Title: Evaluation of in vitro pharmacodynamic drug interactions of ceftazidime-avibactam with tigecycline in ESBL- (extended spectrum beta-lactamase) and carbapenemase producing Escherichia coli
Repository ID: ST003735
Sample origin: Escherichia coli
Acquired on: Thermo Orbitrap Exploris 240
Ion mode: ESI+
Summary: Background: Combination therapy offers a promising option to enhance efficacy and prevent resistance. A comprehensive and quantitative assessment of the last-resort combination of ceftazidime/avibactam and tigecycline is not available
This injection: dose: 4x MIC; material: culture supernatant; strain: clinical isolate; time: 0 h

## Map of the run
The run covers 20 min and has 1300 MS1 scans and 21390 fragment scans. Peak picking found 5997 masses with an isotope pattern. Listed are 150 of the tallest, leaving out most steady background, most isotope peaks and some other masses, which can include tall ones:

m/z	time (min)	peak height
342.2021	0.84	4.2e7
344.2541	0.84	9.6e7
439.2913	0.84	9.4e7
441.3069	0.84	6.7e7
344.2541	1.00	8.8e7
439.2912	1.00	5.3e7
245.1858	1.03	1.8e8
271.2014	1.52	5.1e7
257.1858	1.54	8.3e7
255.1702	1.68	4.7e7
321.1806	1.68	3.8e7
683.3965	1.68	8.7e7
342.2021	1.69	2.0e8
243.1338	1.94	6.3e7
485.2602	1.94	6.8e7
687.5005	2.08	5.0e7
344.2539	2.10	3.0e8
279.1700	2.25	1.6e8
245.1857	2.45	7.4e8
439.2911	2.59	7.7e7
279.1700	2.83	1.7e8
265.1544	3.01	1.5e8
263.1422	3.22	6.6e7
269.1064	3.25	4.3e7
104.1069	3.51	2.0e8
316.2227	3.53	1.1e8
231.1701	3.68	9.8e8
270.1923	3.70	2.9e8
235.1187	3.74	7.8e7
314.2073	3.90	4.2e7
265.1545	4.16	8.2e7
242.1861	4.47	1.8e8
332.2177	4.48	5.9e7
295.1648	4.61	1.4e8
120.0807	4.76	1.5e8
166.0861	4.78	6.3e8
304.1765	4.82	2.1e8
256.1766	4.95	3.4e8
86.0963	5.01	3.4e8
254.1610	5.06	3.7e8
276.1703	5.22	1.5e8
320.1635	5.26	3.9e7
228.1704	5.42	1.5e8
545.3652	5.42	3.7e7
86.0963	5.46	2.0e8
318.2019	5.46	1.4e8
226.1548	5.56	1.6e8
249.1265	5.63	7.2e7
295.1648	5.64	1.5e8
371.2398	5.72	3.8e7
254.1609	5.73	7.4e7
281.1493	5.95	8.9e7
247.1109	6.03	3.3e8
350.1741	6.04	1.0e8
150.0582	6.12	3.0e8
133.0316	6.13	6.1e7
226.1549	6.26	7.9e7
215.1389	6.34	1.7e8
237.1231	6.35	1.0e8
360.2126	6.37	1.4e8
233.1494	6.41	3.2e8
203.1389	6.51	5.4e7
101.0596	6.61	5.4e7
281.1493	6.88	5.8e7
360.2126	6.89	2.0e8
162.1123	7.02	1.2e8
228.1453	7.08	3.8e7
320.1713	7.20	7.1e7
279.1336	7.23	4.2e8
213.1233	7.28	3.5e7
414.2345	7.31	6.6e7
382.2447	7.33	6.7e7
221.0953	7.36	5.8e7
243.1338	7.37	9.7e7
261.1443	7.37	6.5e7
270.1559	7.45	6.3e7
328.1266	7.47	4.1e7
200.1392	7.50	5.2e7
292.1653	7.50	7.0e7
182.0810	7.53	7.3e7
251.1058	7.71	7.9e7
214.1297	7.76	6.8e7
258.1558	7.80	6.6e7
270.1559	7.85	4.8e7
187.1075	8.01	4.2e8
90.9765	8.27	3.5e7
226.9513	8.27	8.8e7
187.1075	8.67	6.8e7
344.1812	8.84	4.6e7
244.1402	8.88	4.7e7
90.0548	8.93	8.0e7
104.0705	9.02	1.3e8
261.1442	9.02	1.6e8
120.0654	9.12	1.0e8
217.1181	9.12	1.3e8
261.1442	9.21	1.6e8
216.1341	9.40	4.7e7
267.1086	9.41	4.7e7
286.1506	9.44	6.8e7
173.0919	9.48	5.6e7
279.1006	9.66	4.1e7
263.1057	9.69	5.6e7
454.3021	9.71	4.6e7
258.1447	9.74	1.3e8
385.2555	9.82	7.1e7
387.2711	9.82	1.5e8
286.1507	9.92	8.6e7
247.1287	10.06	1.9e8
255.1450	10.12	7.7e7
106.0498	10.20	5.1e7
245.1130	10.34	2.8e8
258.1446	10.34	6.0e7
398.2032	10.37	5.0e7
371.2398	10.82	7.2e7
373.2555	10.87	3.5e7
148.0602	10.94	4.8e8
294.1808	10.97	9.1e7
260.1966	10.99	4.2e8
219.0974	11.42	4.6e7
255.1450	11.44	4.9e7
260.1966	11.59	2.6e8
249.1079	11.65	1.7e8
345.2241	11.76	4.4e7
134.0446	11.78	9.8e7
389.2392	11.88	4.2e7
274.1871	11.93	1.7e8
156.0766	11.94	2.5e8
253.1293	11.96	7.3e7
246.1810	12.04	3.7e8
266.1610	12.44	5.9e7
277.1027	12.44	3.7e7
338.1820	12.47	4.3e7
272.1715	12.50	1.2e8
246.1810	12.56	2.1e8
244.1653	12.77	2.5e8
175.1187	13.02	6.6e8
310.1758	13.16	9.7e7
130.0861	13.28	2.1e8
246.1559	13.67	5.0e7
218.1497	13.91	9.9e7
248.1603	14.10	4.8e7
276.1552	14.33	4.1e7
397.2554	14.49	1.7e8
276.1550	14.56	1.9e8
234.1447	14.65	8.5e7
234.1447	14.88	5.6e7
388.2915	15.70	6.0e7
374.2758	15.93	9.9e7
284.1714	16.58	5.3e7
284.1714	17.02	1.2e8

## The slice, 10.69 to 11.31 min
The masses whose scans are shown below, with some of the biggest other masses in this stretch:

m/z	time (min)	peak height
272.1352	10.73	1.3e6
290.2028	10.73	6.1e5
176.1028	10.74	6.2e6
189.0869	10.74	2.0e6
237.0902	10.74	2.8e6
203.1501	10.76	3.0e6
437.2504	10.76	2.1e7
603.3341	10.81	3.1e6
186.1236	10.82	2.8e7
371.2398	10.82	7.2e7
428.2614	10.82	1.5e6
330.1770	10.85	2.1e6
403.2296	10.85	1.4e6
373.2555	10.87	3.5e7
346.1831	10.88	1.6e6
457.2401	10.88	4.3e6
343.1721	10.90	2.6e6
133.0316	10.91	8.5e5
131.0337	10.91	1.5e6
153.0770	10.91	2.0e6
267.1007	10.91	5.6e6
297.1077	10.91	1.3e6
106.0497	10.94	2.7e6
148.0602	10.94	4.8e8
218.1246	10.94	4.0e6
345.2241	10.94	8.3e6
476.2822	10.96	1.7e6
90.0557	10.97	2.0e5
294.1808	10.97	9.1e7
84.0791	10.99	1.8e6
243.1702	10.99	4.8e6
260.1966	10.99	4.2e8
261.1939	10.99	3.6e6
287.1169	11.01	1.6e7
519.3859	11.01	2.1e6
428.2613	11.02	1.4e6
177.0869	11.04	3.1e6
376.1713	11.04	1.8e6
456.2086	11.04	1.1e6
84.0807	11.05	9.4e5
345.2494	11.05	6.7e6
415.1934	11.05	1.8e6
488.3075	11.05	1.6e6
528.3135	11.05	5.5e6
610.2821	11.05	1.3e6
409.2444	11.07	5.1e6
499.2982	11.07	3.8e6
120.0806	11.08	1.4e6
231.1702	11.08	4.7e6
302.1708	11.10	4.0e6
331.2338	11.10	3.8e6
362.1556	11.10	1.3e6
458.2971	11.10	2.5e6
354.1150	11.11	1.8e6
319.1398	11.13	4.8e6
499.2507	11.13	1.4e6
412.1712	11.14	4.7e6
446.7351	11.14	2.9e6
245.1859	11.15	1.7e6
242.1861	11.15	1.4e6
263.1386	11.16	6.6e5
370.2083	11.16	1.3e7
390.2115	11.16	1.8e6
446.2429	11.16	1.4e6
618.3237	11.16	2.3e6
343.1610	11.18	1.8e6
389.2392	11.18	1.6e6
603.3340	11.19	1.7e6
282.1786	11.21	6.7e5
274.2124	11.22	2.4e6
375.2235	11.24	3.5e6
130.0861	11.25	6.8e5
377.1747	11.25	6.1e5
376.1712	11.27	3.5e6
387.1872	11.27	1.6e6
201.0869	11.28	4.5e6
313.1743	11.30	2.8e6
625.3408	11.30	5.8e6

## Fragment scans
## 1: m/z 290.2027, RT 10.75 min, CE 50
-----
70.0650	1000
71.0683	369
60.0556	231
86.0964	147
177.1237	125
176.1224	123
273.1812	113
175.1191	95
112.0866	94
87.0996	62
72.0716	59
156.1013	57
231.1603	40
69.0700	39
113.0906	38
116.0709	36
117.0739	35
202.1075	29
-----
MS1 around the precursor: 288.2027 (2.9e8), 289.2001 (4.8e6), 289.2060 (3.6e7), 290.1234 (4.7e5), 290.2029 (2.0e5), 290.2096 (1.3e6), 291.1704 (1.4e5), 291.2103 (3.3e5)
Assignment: Low-mass fragments fit 86.0964 C5H12N+, 70.0650 C4H8N+. Commonly read as 70.0650 (proline immonium), though other structures fit. The spectrum may be mixed.

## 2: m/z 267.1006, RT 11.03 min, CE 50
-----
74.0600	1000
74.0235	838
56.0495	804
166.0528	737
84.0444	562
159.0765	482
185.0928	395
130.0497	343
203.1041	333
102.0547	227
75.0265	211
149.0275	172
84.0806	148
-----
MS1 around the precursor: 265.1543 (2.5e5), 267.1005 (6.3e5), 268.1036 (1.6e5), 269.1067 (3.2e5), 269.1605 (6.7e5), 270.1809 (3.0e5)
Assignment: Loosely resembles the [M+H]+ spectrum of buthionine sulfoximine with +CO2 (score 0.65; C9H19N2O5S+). Low-mass fragments fit 159.0765 C6H11N2O3+, 130.0497 C5H8NO3+, 102.0547 C4H8NO2+, 84.0806 C5H10N+, 84.0444 C4H6NO+, 74.0600 C3H8NO+, 74.0235 C2H4NO2+, 56.0495 C3H6N+. Commonly read as 84.0444 (glutamate or glutamine fragment), though other structures fit.

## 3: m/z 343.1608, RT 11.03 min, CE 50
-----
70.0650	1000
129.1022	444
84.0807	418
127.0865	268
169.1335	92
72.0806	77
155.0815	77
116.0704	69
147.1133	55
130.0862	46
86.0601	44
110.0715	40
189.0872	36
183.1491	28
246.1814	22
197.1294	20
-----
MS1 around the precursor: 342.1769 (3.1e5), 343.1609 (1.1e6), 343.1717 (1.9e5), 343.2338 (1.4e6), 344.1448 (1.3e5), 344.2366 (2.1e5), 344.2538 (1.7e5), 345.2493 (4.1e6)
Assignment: Likely formula C14H22N4O6 ([M+H]+, ion C14H23N4O6+). Confidence 0.89. The spectrum may be mixed.
Peak formulas, by exact mass:
- m/z 169.1335 C9H17N2O+ loss of C5H6N2O5
- m/z 155.0815 C7H11N2O2+ loss of C7H12N2O4
- m/z 147.1133 C6H15N2O2+ loss of C8H8N2O4
- m/z 130.0862 C6H12NO2+
- m/z 129.1022 C6H13N2O+
- m/z 127.0865 C6H11N2O+
- m/z 116.0704 C5H10NO2+
- m/z 86.0601 C4H8NO+
- m/z 84.0807 C5H10N+
- m/z 72.0806 C4H10N+
- m/z 70.0650 C4H8N+
Possible structures for C14H22N4O6 [M+H]+ (probability):
- NCC(=O)N1CCCC1C(=O)NCC(=O)N1CC(O)CC1C(=O)O 10%
- NCC(=O)N1CCCC1C(=O)N1CC(O)CC1C(=O)NCC(=O)O (in silico) 7%
- something else 83%

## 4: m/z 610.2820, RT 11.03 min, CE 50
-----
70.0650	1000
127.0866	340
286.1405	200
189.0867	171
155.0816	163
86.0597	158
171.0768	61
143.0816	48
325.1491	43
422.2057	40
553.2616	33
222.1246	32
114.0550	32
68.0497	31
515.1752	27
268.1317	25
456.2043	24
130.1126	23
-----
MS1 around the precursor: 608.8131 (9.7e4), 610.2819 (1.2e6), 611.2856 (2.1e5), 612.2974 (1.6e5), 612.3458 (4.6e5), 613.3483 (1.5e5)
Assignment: [M+H]+ of C26H39N7O10; a weak lead is NCC(=O)N1CCCC1C(=O)N1CC(O)CC1C(=O)NCC(=O)N1CCCC1C(=O)N1CC(O)CC1C(=O)NCC(=O)O or something close to it. Confidence 0.56. Class: Carboxylic acids and derivatives.
Peak formulas, by exact mass:
- m/z 325.1491 C13H25O9+
- m/z 189.0867 C7H13N2O4+
- m/z 171.0768 C7H11N2O3+
- m/z 155.0816 C7H11N2O2+
- m/z 143.0816 C6H11N2O2+
- m/z 127.0866 C6H11N2O+
- m/z 86.0597 C4H8NO+
- m/z 70.0650 C4H8N+

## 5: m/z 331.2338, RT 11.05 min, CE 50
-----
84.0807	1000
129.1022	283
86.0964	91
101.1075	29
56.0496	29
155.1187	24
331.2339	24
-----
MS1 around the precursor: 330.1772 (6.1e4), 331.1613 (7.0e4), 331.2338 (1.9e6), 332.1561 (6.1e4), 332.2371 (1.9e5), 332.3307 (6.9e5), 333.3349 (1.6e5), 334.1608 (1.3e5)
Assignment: [M+H]+ of C15H30N4O4; a weak lead is Lys-Ala-Leu, CC(C)CC(NC(=O)C(C)NC(=O)C(N)CCCCN)C(=O)O or something close to it. Confidence 0.52. Class: Polypeptides.
Peak formulas, by exact mass:
- m/z 331.2339 C15H31N4O4+ (precursor)
- m/z 129.1022 C6H13N2O+
- m/z 86.0964 C5H12N+
- m/z 84.0807 C5H10N+

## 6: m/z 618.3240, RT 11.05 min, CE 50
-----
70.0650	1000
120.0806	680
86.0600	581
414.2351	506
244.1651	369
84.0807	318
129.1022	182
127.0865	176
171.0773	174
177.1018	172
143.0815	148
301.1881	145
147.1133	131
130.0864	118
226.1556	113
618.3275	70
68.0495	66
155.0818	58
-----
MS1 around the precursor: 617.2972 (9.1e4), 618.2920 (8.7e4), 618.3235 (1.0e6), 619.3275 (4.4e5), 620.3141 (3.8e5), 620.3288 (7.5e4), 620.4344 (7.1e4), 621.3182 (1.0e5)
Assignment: [M+H]+ of C29H43N7O8; probably NCCCCC(NC(=O)C1CCCN1C(=O)CNC(=O)C1CC(O)CN1C(=O)C(Cc1ccccc1)NC(=O)CN)C(=O)O or a near isomer. Confidence 0.75. Class: Carboxylic acids and derivatives.
Peak formulas, by exact mass:
- m/z 618.3275 C29H44N7O8+ (precursor)
- m/z 414.2351 C18H32N5O6+
- m/z 244.1651 C11H22N3O3+
- m/z 226.1556 C11H20N3O2+
- m/z 177.1018 C10H13N2O+
- m/z 171.0773 C7H11N2O3+
- m/z 155.0818 C7H11N2O2+
- m/z 147.1133 C6H15N2O2+
- m/z 143.0815 C6H11N2O2+
- m/z 130.0864 C6H12NO2+
- m/z 129.1022 C6H13N2O+
- m/z 127.0865 C6H11N2O+
- m/z 120.0806 C8H10N+
- m/z 86.0600 C4H8NO+
- m/z 84.0807 C5H10N+
- m/z 70.0650 C4H8N+
- m/z 68.0495 C4H6N+

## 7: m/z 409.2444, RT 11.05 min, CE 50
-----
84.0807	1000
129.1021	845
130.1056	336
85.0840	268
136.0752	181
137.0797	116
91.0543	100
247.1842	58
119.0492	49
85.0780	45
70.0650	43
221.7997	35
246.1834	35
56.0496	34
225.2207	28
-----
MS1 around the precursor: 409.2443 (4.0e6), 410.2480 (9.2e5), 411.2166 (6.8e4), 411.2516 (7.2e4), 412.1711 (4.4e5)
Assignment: [M+H]+ of C20H32N4O5; a weak lead is Tyr-Lys-Val, CC(C)C(NC(=O)C(CCCCN)NC(=O)C(N)Cc1ccc(O)cc1)C(=O)O or something close to it. Confidence 0.52.
Peak formulas, by exact mass:
- m/z 136.0752 C8H10NO+
- m/z 129.1021 C6H13N2O+
- m/z 119.0492 C8H7O+
- m/z 91.0543 C7H7+
- m/z 84.0807 C5H10N+
- m/z 70.0650 C4H8N+

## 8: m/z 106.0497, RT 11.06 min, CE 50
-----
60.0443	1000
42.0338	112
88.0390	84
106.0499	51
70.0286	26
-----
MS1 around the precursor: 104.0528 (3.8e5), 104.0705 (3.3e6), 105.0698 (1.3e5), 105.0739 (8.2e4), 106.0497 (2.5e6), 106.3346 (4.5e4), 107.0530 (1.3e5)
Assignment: [M+H]+ of C3H7NO3, probably SERINE, NC(CO)C(=O)O. Confidence 0.72. Class: Carboxylic acids and derivatives.
Peak formulas, by exact mass:
- m/z 106.0499 C3H8NO3+ (precursor)
- m/z 88.0390 C3H6NO2+ loss of H2O
- m/z 60.0443 C2H6NO+ loss of CH2O2
- m/z 42.0338 C2H4N+ loss of CH2O2 + H2O
Possible structures for C3H7NO3 [M+H]+ (probability):
- SERINE, NC(CO)C(=O)O 72%
- something else 28%

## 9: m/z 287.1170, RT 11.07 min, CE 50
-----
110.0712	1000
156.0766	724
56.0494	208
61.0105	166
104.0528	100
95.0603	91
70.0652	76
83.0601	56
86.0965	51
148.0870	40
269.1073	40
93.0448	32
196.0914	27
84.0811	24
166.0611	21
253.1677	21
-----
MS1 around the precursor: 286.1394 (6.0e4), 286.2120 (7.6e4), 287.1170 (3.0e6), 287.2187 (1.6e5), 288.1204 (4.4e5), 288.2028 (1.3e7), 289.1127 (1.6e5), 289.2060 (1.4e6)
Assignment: [M+H]+ of C11H18N4O3S; probably methionylhistidine, CSCCC(N)C(=O)NC(Cc1cnc[nH]1)C(=O)O or a near isomer. Confidence 0.76. Class: Carboxylic acids and derivatives.
Peak formulas, by exact mass:
- m/z 156.0766 C6H10N3O2+ loss of C5H9NOS
- m/z 148.0870 C8H10N3+ loss of C3H9NO3S
- m/z 110.0712 C5H8N3+ loss of C6H11NO3S
- m/z 104.0528 C4H10NS+ loss of C7H9N3O3
- m/z 95.0603 C5H7N2+ loss of C6H12N2O3S
- m/z 86.0965 C5H12N+
- m/z 83.0601 C4H7N2+
- m/z 70.0652 C4H8N+
- m/z 61.0105 C2H5S+
- m/z 56.0494 C3H6N+

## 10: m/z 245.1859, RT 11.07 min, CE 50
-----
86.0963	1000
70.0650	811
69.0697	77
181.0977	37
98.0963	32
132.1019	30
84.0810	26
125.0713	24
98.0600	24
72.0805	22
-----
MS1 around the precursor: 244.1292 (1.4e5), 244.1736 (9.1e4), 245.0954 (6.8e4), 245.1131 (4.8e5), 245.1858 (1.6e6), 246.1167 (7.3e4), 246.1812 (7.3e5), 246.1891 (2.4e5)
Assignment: [M+H]+ of C12H24N2O3; a weak lead is H-Leu-Ile-OH, CCC(C)C(NC(=O)C(N)CC(C)C)C(=O)O or something close to it. Confidence 0.57. Class: Carboxylic acids and derivatives.
Peak formulas, by exact mass:
- m/z 86.0963 C5H12N+ loss of C7H13NO3
- m/z 70.0650 C4H8N+ loss of C8H17NO3
- m/z 69.0697 C5H9+ loss of C7H16N2O3

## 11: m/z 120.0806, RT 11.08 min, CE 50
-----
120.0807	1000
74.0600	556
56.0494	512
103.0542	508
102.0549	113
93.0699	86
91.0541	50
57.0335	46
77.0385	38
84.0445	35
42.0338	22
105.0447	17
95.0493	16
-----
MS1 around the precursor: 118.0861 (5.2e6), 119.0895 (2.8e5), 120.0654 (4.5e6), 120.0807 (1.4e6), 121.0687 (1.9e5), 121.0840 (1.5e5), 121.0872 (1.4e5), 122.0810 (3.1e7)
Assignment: Composition C8H10N+; not identified further. Possibly formed in the source. Confidence 1.00. The spectrum may be mixed.
Peak formulas, by exact mass:
- m/z 120.0807 C8H10N+ (precursor)
- m/z 103.0542 C8H7+ loss of NH3
- m/z 93.0699 C7H9+ loss of HCN
- m/z 91.0541 C7H7+ loss of CH3N
- m/z 77.0385 C6H5+ loss of C2H5N
- m/z 56.0494 C3H6N+ loss of C5H4
- m/z 42.0338 C2H4N+ loss of C6H6

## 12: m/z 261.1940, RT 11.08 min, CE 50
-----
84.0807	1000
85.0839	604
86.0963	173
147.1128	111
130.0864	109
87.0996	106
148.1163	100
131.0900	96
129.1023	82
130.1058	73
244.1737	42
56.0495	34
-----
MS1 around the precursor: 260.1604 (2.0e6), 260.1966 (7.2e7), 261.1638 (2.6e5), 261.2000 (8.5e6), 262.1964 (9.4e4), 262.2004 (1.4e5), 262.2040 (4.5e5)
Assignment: Low-mass fragments fit 147.1128 C6H15N2O2+, 130.0864 C6H12NO2+, 129.1023 C6H13N2O+, 86.0963 C5H12N+, 84.0807 C5H10N+. Commonly read as 86.0963 (leucine or isoleucine immonium), 84.0807 (lysine or pipecolate immonium), though other structures fit. The spectrum may be mixed.

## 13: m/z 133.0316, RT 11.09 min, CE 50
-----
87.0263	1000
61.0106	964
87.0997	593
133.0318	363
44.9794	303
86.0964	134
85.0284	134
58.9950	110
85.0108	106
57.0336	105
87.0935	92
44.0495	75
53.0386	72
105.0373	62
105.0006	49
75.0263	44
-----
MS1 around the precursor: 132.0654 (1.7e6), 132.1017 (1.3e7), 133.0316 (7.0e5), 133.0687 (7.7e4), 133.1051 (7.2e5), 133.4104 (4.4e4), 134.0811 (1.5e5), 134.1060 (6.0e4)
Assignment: Mass differences fit CH2O2 to 87.0263. Low-mass fragments fit 85.0284 C4H5O2+, 57.0336 C3H5O+, 53.0386 C4H5+. The spectrum may be mixed.

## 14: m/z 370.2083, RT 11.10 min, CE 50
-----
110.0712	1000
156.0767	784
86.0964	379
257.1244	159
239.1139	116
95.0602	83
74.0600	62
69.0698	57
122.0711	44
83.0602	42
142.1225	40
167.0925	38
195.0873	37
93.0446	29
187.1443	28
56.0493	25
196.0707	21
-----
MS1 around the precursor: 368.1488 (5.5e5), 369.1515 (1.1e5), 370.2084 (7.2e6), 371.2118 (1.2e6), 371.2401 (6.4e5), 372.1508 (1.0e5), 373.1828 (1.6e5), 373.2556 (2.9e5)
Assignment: [M+H]+ of C16H27N5O5; a weak lead is CCC(C)C(N)C(=O)NC(C(=O)NC(Cc1cnc[nH]1)C(=O)O)C(C)O or something close to it. Confidence 0.52. Class: Polypeptides.
Peak formulas, by exact mass:
- m/z 257.1244 C10H17N4O4+ loss of C6H11NO
- m/z 239.1139 C10H15N4O3+ loss of C6H13NO2
- m/z 156.0767 C6H10N3O2+
- m/z 142.1225 C8H16NO+
- m/z 122.0711 C6H8N3+
- m/z 110.0712 C5H8N3+
- m/z 95.0602 C5H7N2+
- m/z 86.0964 C5H12N+
- m/z 83.0602 C4H7N2+
- m/z 74.0600 C3H8NO+
- m/z 69.0698 C5H9+
Possible structures for C16H27N5O5 [M+H]+ (probability):
- CCC(C)C(N)C(=O)NC(C(=O)NC(Cc1cnc[nH]1)C(=O)O)C(C)O 39%
- CC(C)CC(N)C(=O)NC(C(=O)NC(Cc1cnc[nH]1)C(=O)O)C(C)O 3%
- something else 58%

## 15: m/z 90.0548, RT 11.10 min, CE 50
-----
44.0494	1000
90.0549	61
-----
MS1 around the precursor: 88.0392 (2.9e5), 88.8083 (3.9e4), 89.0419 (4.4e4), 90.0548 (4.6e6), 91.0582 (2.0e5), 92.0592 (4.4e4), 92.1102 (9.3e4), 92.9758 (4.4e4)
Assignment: Tentatively Alanine, CC(N)C(=O)O (C3H7NO2, [M+H]+). Confidence 0.51. Class: Carboxylic acids and derivatives.
Peak formulas, by exact mass:
- m/z 90.0549 C3H8NO2+ (precursor)
- m/z 44.0494 C2H6N+ loss of CH2O2
Possible structures for C3H7NO2 [M+H]+ (probability):
- Alanine, CC(N)C(=O)O 51%
- Sarcosine, CNCC(=O)O 13%
- something else 36%

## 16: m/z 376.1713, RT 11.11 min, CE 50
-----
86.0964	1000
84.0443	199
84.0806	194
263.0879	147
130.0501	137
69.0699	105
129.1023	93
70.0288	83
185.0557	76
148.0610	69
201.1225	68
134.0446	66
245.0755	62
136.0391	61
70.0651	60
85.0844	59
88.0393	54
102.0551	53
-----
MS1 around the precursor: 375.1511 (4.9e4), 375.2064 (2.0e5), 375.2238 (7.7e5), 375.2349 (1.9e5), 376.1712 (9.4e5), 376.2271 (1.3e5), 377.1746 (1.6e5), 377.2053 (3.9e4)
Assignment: Likely formula C15H25N3O8 ([M+H]+, ion C15H26N3O8+). Confidence 0.98.
Peak formulas, by exact mass:
- m/z 263.0879 C9H15N2O7+ loss of C6H11NO
- m/z 201.1225 C9H17N2O3+ loss of C6H9NO5
- m/z 185.0557 C7H9N2O4+ loss of C8H17NO4
- m/z 148.0610 C5H10NO4+
- m/z 136.0391 C7H6NO2+
- m/z 134.0446 C4H8NO4+
- m/z 130.0501 C5H8NO3+
- m/z 129.1023 C6H13N2O+
- m/z 102.0551 C4H8NO2+
- m/z 88.0393 C3H6NO2+
- m/z 86.0964 C5H12N+
- m/z 84.0806 C5H10N+
- m/z 84.0443 C4H6NO+
- m/z 70.0651 C4H8N+
- m/z 70.0288 C3H4NO+
- m/z 69.0699 C5H9+
Possible structures for C15H25N3O8 [M+H]+ (probability):
- Leu-Asp-Glu, CC(C)CC(N)C(=O)NC(CC(=O)O)C(=O)NC(CCC(=O)O)C(=O)O 13%
- Ile-Asp-Glu, CCC(C)C(N)C(=O)NC(CC(=O)O)C(=O)NC(CCC(=O)O)C(=O)O 8%
- something else 79%

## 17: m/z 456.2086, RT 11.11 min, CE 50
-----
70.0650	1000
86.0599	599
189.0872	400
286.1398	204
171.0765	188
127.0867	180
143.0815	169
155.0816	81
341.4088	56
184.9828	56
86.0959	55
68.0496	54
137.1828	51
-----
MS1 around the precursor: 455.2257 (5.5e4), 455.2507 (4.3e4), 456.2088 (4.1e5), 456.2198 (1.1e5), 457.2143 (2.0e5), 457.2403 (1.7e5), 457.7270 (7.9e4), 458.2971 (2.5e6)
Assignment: Low-mass fragments fit 171.0765 C7H11N2O3+, 155.0816 C7H11N2O2+, 143.0815 C6H11N2O2+, 127.0867 C6H11N2O+, 86.0599 C4H8NO+, 70.0650 C4H8N+, 68.0496 C4H6N+. Commonly read as 70.0650 (proline immonium), though other structures fit.

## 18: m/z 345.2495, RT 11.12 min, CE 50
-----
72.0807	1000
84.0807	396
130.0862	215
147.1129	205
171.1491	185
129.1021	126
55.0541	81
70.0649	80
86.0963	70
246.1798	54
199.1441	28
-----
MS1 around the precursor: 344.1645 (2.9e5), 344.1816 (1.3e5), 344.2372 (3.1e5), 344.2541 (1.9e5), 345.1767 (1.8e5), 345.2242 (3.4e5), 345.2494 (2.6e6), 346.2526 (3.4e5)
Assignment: [M+H]+ of C16H32N4O4; a weak lead is valylvalyllysine, CC(C)C(N)C(=O)NC(C(=O)NC(CCCCN)C(=O)O)C(C)C or something close to it. Confidence 0.67. Class: Polypeptides.
Peak formulas, by exact mass:
- m/z 171.1491 C9H19N2O+ loss of C7H14N2O3
- m/z 147.1129 C6H15N2O2+ loss of C10H18N2O2
- m/z 130.0862 C6H12NO2+
- m/z 129.1021 C6H13N2O+
- m/z 86.0963 C5H12N+
- m/z 84.0807 C5H10N+
- m/z 72.0807 C4H10N+
- m/z 70.0649 C4H8N+
- m/z 55.0541 C4H7+

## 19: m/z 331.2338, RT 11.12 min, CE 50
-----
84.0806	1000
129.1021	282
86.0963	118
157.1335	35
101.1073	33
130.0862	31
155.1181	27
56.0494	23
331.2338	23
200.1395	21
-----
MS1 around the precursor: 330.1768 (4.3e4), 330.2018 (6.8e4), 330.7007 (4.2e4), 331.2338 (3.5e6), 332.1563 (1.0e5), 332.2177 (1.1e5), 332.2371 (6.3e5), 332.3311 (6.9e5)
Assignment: [M+H]+ of C15H30N4O4; a weak lead is Lys-Ala-Leu, CC(C)CC(NC(=O)C(C)NC(=O)C(N)CCCCN)C(=O)O or something close to it. Confidence 0.52. Class: Polypeptides.
Peak formulas, by exact mass:
- m/z 331.2338 C15H31N4O4+ (precursor)
- m/z 129.1021 C6H13N2O+
- m/z 86.0963 C5H12N+
- m/z 84.0806 C5H10N+

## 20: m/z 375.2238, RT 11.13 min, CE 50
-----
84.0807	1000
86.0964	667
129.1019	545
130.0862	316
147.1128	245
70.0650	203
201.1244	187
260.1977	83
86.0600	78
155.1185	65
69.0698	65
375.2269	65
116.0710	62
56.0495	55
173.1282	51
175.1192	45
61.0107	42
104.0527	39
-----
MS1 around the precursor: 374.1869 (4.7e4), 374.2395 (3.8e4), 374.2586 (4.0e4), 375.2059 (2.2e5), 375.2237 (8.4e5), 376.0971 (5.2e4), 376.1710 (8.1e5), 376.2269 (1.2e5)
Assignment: Likely formula C16H30N4O6 ([M+H]+, ion C16H31N4O6+). Confidence 0.98.
Peak formulas, by exact mass:
- m/z 375.2269 C16H31N4O6+ (precursor)
- m/z 175.1192 C6H15N4O2+
- m/z 173.1282 C8H17N2O2+
- m/z 155.1185 C8H15N2O+
- m/z 147.1128 C6H15N2O2+
- m/z 130.0862 C6H12NO2+
- m/z 129.1019 C6H13N2O+
- m/z 116.0710 C5H10NO2+
- m/z 86.0964 C5H12N+
- m/z 86.0600 C4H8NO+
- m/z 84.0807 C5H10N+
- m/z 70.0650 C4H8N+
- m/z 69.0698 C5H9+
- m/z 56.0495 C3H6N+
Possible structures for C16H30N4O6 [M+H]+ (probability):
- aspartylleucyllysine, CC(C)CC(NC(=O)C(N)CC(=O)O)C(=O)NC(CCCCN)C(=O)O 10%
- aspartylisoleucyllysine, CCC(C)C(NC(=O)C(N)CC(=O)O)C(=O)NC(CCCCN)C(=O)O 9%
- something else 81%

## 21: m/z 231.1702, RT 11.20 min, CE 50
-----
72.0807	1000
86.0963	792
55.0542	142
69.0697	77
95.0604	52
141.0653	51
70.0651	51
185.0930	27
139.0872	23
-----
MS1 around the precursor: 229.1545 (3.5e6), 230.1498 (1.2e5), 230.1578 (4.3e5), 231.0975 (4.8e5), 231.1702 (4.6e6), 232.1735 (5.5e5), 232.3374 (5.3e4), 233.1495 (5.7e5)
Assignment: Formula C11H22N2O3, ion [M+H]+. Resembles ValylIsoleucine (C(=O)(NC(C(=O)O)C(C)CC)C(N)C(C)C) but not peak for peak; possibly an isomer.
Peak formulas, by exact mass:
- m/z 86.0963 C5H12N+ loss of C6H11NO3
- m/z 72.0807 C4H10N+ loss of C7H13NO3
- m/z 70.0651 C4H8N+ loss of C7H15NO3
- m/z 55.0542 C4H7+ loss of C7H16N2O3

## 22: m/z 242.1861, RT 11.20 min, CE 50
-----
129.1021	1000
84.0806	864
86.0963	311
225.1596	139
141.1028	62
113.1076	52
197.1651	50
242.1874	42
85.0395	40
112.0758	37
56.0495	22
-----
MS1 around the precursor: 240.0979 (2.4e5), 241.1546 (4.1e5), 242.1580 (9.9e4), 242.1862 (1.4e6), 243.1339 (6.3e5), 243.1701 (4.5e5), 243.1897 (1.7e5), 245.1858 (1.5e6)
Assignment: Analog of H-Lys-Leu-OH (CC(C)CC(NC(=O)C(N)CCCCN)C(=O)O); mass difference -18.0106, -H2O. 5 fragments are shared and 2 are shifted. That gives C12H24N3O2+. Probably water lost: an anhydro form, or an in-source dehydration ion of the same compound; the site is not known. The formula is firmer than the structure.
Peak formulas, by exact mass:
- m/z 242.1874 C12H24N3O2+ (precursor)
- m/z 225.1596 C12H21N2O2+ loss of NH3
- m/z 197.1651 C11H21N2O+ loss of CH3NO
- m/z 129.1021 C6H13N2O+ loss of C6H11NO
- m/z 112.0758 C6H10NO+ loss of C6H14N2O
- m/z 86.0963 C5H12N+ loss of C7H12N2O2
- m/z 84.0806 C5H10N+ loss of C7H14N2O2
- m/z 56.0495 C3H6N+ loss of C9H18N2O2

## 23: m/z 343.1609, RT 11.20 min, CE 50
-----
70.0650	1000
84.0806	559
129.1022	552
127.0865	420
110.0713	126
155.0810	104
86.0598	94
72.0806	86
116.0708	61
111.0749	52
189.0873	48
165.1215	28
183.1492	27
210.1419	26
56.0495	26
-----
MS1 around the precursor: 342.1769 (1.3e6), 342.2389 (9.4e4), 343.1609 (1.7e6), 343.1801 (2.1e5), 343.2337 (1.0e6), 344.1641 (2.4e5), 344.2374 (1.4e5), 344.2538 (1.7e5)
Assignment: Likely formula C14H22N4O6 ([M+H]+, ion C14H23N4O6+). Confidence 0.89.
Peak formulas, by exact mass:
- m/z 189.0873 C7H13N2O4+ loss of C7H10N2O2
- m/z 155.0810 C7H11N2O2+ loss of C7H12N2O4
- m/z 129.1022 C6H13N2O+
- m/z 127.0865 C6H11N2O+
- m/z 116.0708 C5H10NO2+
- m/z 110.0713 C5H8N3+
- m/z 86.0598 C4H8NO+
- m/z 84.0806 C5H10N+
- m/z 72.0806 C4H10N+
- m/z 70.0650 C4H8N+
Possible structures for C14H22N4O6 [M+H]+ (probability):
- NCC(=O)N1CCCC1C(=O)NCC(=O)N1CC(O)CC1C(=O)O 10%
- NCC(=O)N1CCCC1C(=O)N1CC(O)CC1C(=O)NCC(=O)O (in silico) 7%
- something else 83%

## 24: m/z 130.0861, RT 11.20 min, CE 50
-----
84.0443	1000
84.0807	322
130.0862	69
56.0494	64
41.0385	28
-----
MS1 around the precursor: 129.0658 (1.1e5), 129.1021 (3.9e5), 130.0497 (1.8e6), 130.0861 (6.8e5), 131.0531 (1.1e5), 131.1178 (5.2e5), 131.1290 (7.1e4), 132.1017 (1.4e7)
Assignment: Likely formula C6H11NO2 ([M+H]+, ion C6H12NO2+). Confidence 0.97.
Peak formulas, by exact mass:
- m/z 130.0862 C6H12NO2+ (precursor)
- m/z 84.0807 C5H10N+ loss of CH2O2
- m/z 84.0443 C4H6NO+ loss of C2H6O
- m/z 56.0494 C3H6N+ loss of C3H6O2
Possible structures for C6H11NO2 [M+H]+ (probability):
- Pipecolic acid, O=C(O)C1CCCCN1 34%
- something else 66%

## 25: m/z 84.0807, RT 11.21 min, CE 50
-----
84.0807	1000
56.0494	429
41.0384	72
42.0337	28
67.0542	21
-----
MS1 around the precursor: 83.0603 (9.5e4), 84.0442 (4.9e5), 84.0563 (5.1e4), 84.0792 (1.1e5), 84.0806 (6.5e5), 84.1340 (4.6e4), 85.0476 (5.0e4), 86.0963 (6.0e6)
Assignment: Composition C5H10N+; not identified further. Confidence 1.00.
Peak formulas, by exact mass:
- m/z 84.0807 C5H10N+ (precursor)
- m/z 67.0542 C5H7+ loss of NH3
- m/z 56.0494 C3H6N+ loss of C2H4
- m/z 42.0337 C2H4N+ loss of C3H6
- m/z 41.0384 C3H5+ loss of C2H5N
Possible structures (probability):
- Prolinol, OCC1CCCN1 as [M+H-H2O]+ 26%
- piperidin-3-ol, OC1CCCNC1 as [M+H-H2O]+ 10%
- Tetrahydropyridine, C1=CNCCC1 as [M+H]+ 5%
- something else 59%

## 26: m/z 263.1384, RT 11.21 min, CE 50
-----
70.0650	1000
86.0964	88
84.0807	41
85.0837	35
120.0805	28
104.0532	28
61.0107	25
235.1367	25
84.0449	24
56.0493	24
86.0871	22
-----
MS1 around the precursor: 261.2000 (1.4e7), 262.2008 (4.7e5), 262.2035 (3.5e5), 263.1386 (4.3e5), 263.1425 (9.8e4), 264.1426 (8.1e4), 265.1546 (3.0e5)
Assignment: Likely formula C14H18N2O3 ([M+H]+, ion C14H19N2O3+). Confidence 0.97.
Peak formulas, by exact mass:
- m/z 86.0964 C5H12N+ loss of C9H7NO3
- m/z 84.0807 C5H10N+ loss of C9H9NO3
- m/z 70.0650 C4H8N+ loss of C10H11NO3
Possible structures for C14H18N2O3 [M+H]+ (probability):
- Prolylyphenylalanine, O=C(O)C(Cc1ccccc1)NC(=O)C1CCCN1 16%
- something else 84%

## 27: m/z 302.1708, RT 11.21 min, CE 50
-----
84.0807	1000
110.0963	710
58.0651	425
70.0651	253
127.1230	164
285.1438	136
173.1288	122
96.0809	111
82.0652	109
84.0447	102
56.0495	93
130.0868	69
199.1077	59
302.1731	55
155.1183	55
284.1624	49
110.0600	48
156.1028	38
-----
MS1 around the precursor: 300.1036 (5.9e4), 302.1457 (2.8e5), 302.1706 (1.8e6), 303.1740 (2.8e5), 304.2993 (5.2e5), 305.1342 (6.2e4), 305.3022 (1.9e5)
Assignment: Likely formula C13H23N3O5 ([M+H]+, ion C13H24N3O5+). Confidence 0.85. Class: Carboxylic acids and derivatives.
Peak formulas, by exact mass:
- m/z 302.1731 C13H24N3O5+ (precursor)
- m/z 285.1438 C13H21N2O5+ loss of NH3
- m/z 199.1077 C9H15N2O3+ loss of C4H9NO2
- m/z 173.1288 C8H17N2O2+ loss of C5H7NO3
- m/z 155.1183 C8H15N2O+ loss of C5H9NO4
- m/z 130.0868 C6H12NO2+ loss of C7H12N2O3
- m/z 127.1230 C7H15N2+ loss of C6H9NO5
- m/z 110.0963 C7H12N+ loss of C6H12N2O5
- m/z 110.0600 C6H8NO+ loss of C7H16N2O4
- m/z 96.0809 C6H10N+
- m/z 84.0807 C5H10N+
- m/z 84.0447 C4H6NO+
- m/z 82.0652 C5H8N+
- m/z 70.0651 C4H8N+
- m/z 58.0651 C3H8N+
- m/z 56.0495 C3H6N+

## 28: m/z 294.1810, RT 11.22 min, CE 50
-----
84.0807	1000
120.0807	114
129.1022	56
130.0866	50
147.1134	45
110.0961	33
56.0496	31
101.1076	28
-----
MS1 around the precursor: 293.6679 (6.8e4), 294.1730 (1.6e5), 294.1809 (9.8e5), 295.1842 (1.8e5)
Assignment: Likely formula C15H23N3O3 ([M+H]+, ion C15H24N3O3+). Confidence 0.99. Class: Carboxylic acids and derivatives.
Peak formulas, by exact mass:
- m/z 147.1134 C6H15N2O2+ loss of C9H9NO
- m/z 130.0866 C6H12NO2+ loss of C9H12N2O
- m/z 129.1022 C6H13N2O+ loss of C9H11NO2
- m/z 120.0807 C8H10N+ loss of C7H14N2O3
- m/z 84.0807 C5H10N+
Possible structures for C15H23N3O3 [M+H]+ (probability):
- Lysylphenylalanine, NCCCCC(N)C(=O)NC(Cc1ccccc1)C(=O)O 53%
- phenylalanyllysine, NCCCCC(NC(=O)C(N)Cc1ccccc1)C(=O)O 6%
- something else 41%

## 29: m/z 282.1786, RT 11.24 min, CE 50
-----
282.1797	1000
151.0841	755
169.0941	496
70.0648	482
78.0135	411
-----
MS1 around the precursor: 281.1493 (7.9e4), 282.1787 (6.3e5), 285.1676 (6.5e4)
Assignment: Likely formula C12H25N3O3 ([M+Na]+, ion C12H25N3NaO3+). Confidence 0.93. Class: Carboxylic acids and derivatives. This scan alone may not settle the call.
Peak formulas, by exact mass:
- m/z 282.1797 C12H25N3NaO3+ (precursor)
- m/z 169.0941 C6H14N2NaO2+ loss of C6H11NO
- m/z 151.0841 C6H12N2NaO+ loss of C6H13NO2
- m/z 70.0648 C4H8N+

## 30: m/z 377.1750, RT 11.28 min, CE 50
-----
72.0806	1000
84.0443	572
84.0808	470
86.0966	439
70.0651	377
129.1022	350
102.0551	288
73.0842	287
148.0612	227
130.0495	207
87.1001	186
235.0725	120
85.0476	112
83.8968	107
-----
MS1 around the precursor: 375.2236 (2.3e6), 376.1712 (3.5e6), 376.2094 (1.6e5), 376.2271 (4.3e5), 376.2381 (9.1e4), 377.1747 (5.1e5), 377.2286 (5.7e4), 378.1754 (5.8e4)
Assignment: Likely formula C15H25N3O8 ([M+H]+, ion C15H26N3O8+). What was isolated is the M+1 isotope of that ion. Confidence 0.81.

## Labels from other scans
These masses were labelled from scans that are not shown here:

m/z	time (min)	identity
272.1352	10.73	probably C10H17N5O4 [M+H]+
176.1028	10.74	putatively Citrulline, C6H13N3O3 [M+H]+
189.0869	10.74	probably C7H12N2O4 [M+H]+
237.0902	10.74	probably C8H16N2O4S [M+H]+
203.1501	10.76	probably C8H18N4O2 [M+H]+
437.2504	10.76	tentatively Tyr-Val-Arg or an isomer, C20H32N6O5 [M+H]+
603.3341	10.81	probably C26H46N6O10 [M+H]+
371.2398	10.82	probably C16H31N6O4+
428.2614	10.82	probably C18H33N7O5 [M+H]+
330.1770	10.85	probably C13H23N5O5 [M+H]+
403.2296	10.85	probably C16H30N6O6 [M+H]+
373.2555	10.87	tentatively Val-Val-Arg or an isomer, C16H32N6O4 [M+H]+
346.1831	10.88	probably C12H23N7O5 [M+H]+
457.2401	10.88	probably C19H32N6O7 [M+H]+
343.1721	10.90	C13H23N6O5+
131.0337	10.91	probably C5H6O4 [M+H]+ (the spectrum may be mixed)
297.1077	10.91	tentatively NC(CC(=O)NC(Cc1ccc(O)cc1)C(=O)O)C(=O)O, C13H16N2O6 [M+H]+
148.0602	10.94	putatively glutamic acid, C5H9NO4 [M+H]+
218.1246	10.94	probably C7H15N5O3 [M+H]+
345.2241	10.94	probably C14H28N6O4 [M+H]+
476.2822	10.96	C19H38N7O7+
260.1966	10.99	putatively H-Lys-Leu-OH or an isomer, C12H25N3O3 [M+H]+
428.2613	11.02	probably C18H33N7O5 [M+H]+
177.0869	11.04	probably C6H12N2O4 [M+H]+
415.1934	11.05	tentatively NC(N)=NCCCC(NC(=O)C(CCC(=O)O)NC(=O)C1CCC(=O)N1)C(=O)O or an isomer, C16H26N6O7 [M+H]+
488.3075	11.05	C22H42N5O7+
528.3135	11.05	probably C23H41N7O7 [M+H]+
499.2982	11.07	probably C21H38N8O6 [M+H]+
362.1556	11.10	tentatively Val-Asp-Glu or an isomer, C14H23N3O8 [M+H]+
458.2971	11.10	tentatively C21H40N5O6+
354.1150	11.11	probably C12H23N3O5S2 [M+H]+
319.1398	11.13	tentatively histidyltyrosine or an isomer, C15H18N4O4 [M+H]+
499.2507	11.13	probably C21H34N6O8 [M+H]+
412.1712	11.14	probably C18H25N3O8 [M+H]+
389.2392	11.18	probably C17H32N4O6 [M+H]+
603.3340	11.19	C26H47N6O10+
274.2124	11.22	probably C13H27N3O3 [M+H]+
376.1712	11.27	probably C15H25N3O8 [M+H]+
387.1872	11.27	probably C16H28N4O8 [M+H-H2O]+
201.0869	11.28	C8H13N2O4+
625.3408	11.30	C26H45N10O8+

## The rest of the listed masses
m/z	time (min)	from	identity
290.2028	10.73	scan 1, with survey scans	probably an isotope peak of 288.2027
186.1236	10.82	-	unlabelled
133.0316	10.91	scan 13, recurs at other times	unlabelled (perhaps background, or a peak's tail)
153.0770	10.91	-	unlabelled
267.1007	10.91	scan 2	unlabelled
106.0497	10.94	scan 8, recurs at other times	likely SERINE, C3H7NO3 [M+H]+ (perhaps background, or a peak's tail)
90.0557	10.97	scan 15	tentatively Alanine, C3H7NO2 [M+H]+
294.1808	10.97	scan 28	probably C15H23N3O3 [M+H]+
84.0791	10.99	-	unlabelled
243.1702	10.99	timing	probably [M+H-NH3]+ of the molecule that gives 260.1966 (putatively H-Lys-Leu-OH or an isomer)
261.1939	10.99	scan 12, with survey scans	probably an isotope peak of 260.1966
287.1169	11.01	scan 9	likely methionylhistidine or an isomer, C11H18N4O3S [M+H]+
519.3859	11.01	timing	probably [2M+H]+ of the molecule that gives 260.1966 (putatively H-Lys-Leu-OH or an isomer)
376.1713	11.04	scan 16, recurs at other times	probably C15H25N3O8 [M+H]+ (perhaps background, or a peak's tail)
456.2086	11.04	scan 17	unlabelled
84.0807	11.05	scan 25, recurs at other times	C5H10N+ (perhaps background, or a peak's tail)
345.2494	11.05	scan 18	tentatively valylvalyllysine or an isomer, C16H32N4O4 [M+H]+
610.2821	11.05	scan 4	tentatively NCC(=O)N1CCCC1C(=O)N1CC(O)CC1C(=O)NCC(=O)N1CCCC1C(=O)N1CC(O)CC1C(=O)NCC(=O)O or an isomer, C26H39N7O10 [M+H]+
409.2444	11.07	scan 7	tentatively Tyr-Lys-Val or an isomer, C20H32N4O5 [M+H]+
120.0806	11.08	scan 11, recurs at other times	C8H10N+ (the spectrum may be mixed) (perhaps background, or a peak's tail)
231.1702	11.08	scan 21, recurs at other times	tentatively ValylIsoleucine or an isomer, C11H22N2O3 [M+H]+ (perhaps background, or a peak's tail)
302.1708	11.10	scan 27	probably C13H23N3O5 [M+H]+
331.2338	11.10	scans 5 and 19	tentatively Lys-Ala-Leu or an isomer, C15H30N4O4 [M+H]+
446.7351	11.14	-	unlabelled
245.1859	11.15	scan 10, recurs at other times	tentatively H-Leu-Ile-OH or an isomer, C12H24N2O3 [M+H]+ (perhaps background, or a peak's tail)
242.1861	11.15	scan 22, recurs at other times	C12H24N3O2+ (perhaps background, or a peak's tail)
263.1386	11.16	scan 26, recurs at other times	probably C14H18N2O3 [M+H]+ (perhaps background, or a peak's tail)
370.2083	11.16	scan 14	tentatively CCC(C)C(N)C(=O)NC(C(=O)NC(Cc1cnc[nH]1)C(=O)O)C(C)O or an isomer, C16H27N5O5 [M+H]+
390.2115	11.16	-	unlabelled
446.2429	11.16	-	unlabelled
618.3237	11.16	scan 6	likely NCCCCC(NC(=O)C1CCCN1C(=O)CNC(=O)C1CC(O)CN1C(=O)C(Cc1ccccc1)NC(=O)CN)C(=O)O or an isomer, C29H43N7O8 [M+H]+
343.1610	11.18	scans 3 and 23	probably C14H22N4O6 [M+H]+ (the spectrum may be mixed)
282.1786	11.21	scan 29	probably C12H25N3O3 [M+Na]+
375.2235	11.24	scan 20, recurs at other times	probably C16H30N4O6 [M+H]+ (perhaps background, or a peak's tail)
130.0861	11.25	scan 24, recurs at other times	probably C6H11NO2 [M+H]+ (perhaps background, or a peak's tail)
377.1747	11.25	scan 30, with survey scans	probably an isotope peak of 376.1712
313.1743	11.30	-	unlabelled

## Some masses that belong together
- At 10.99 min, 3 masses probably come from one molecule, putatively H-Lys-Leu-OH or an isomer (C12H25N3O3): 260.1966 [M+H]+, 519.3859 [2M+H]+ and 243.1702 [M+H-NH3]+.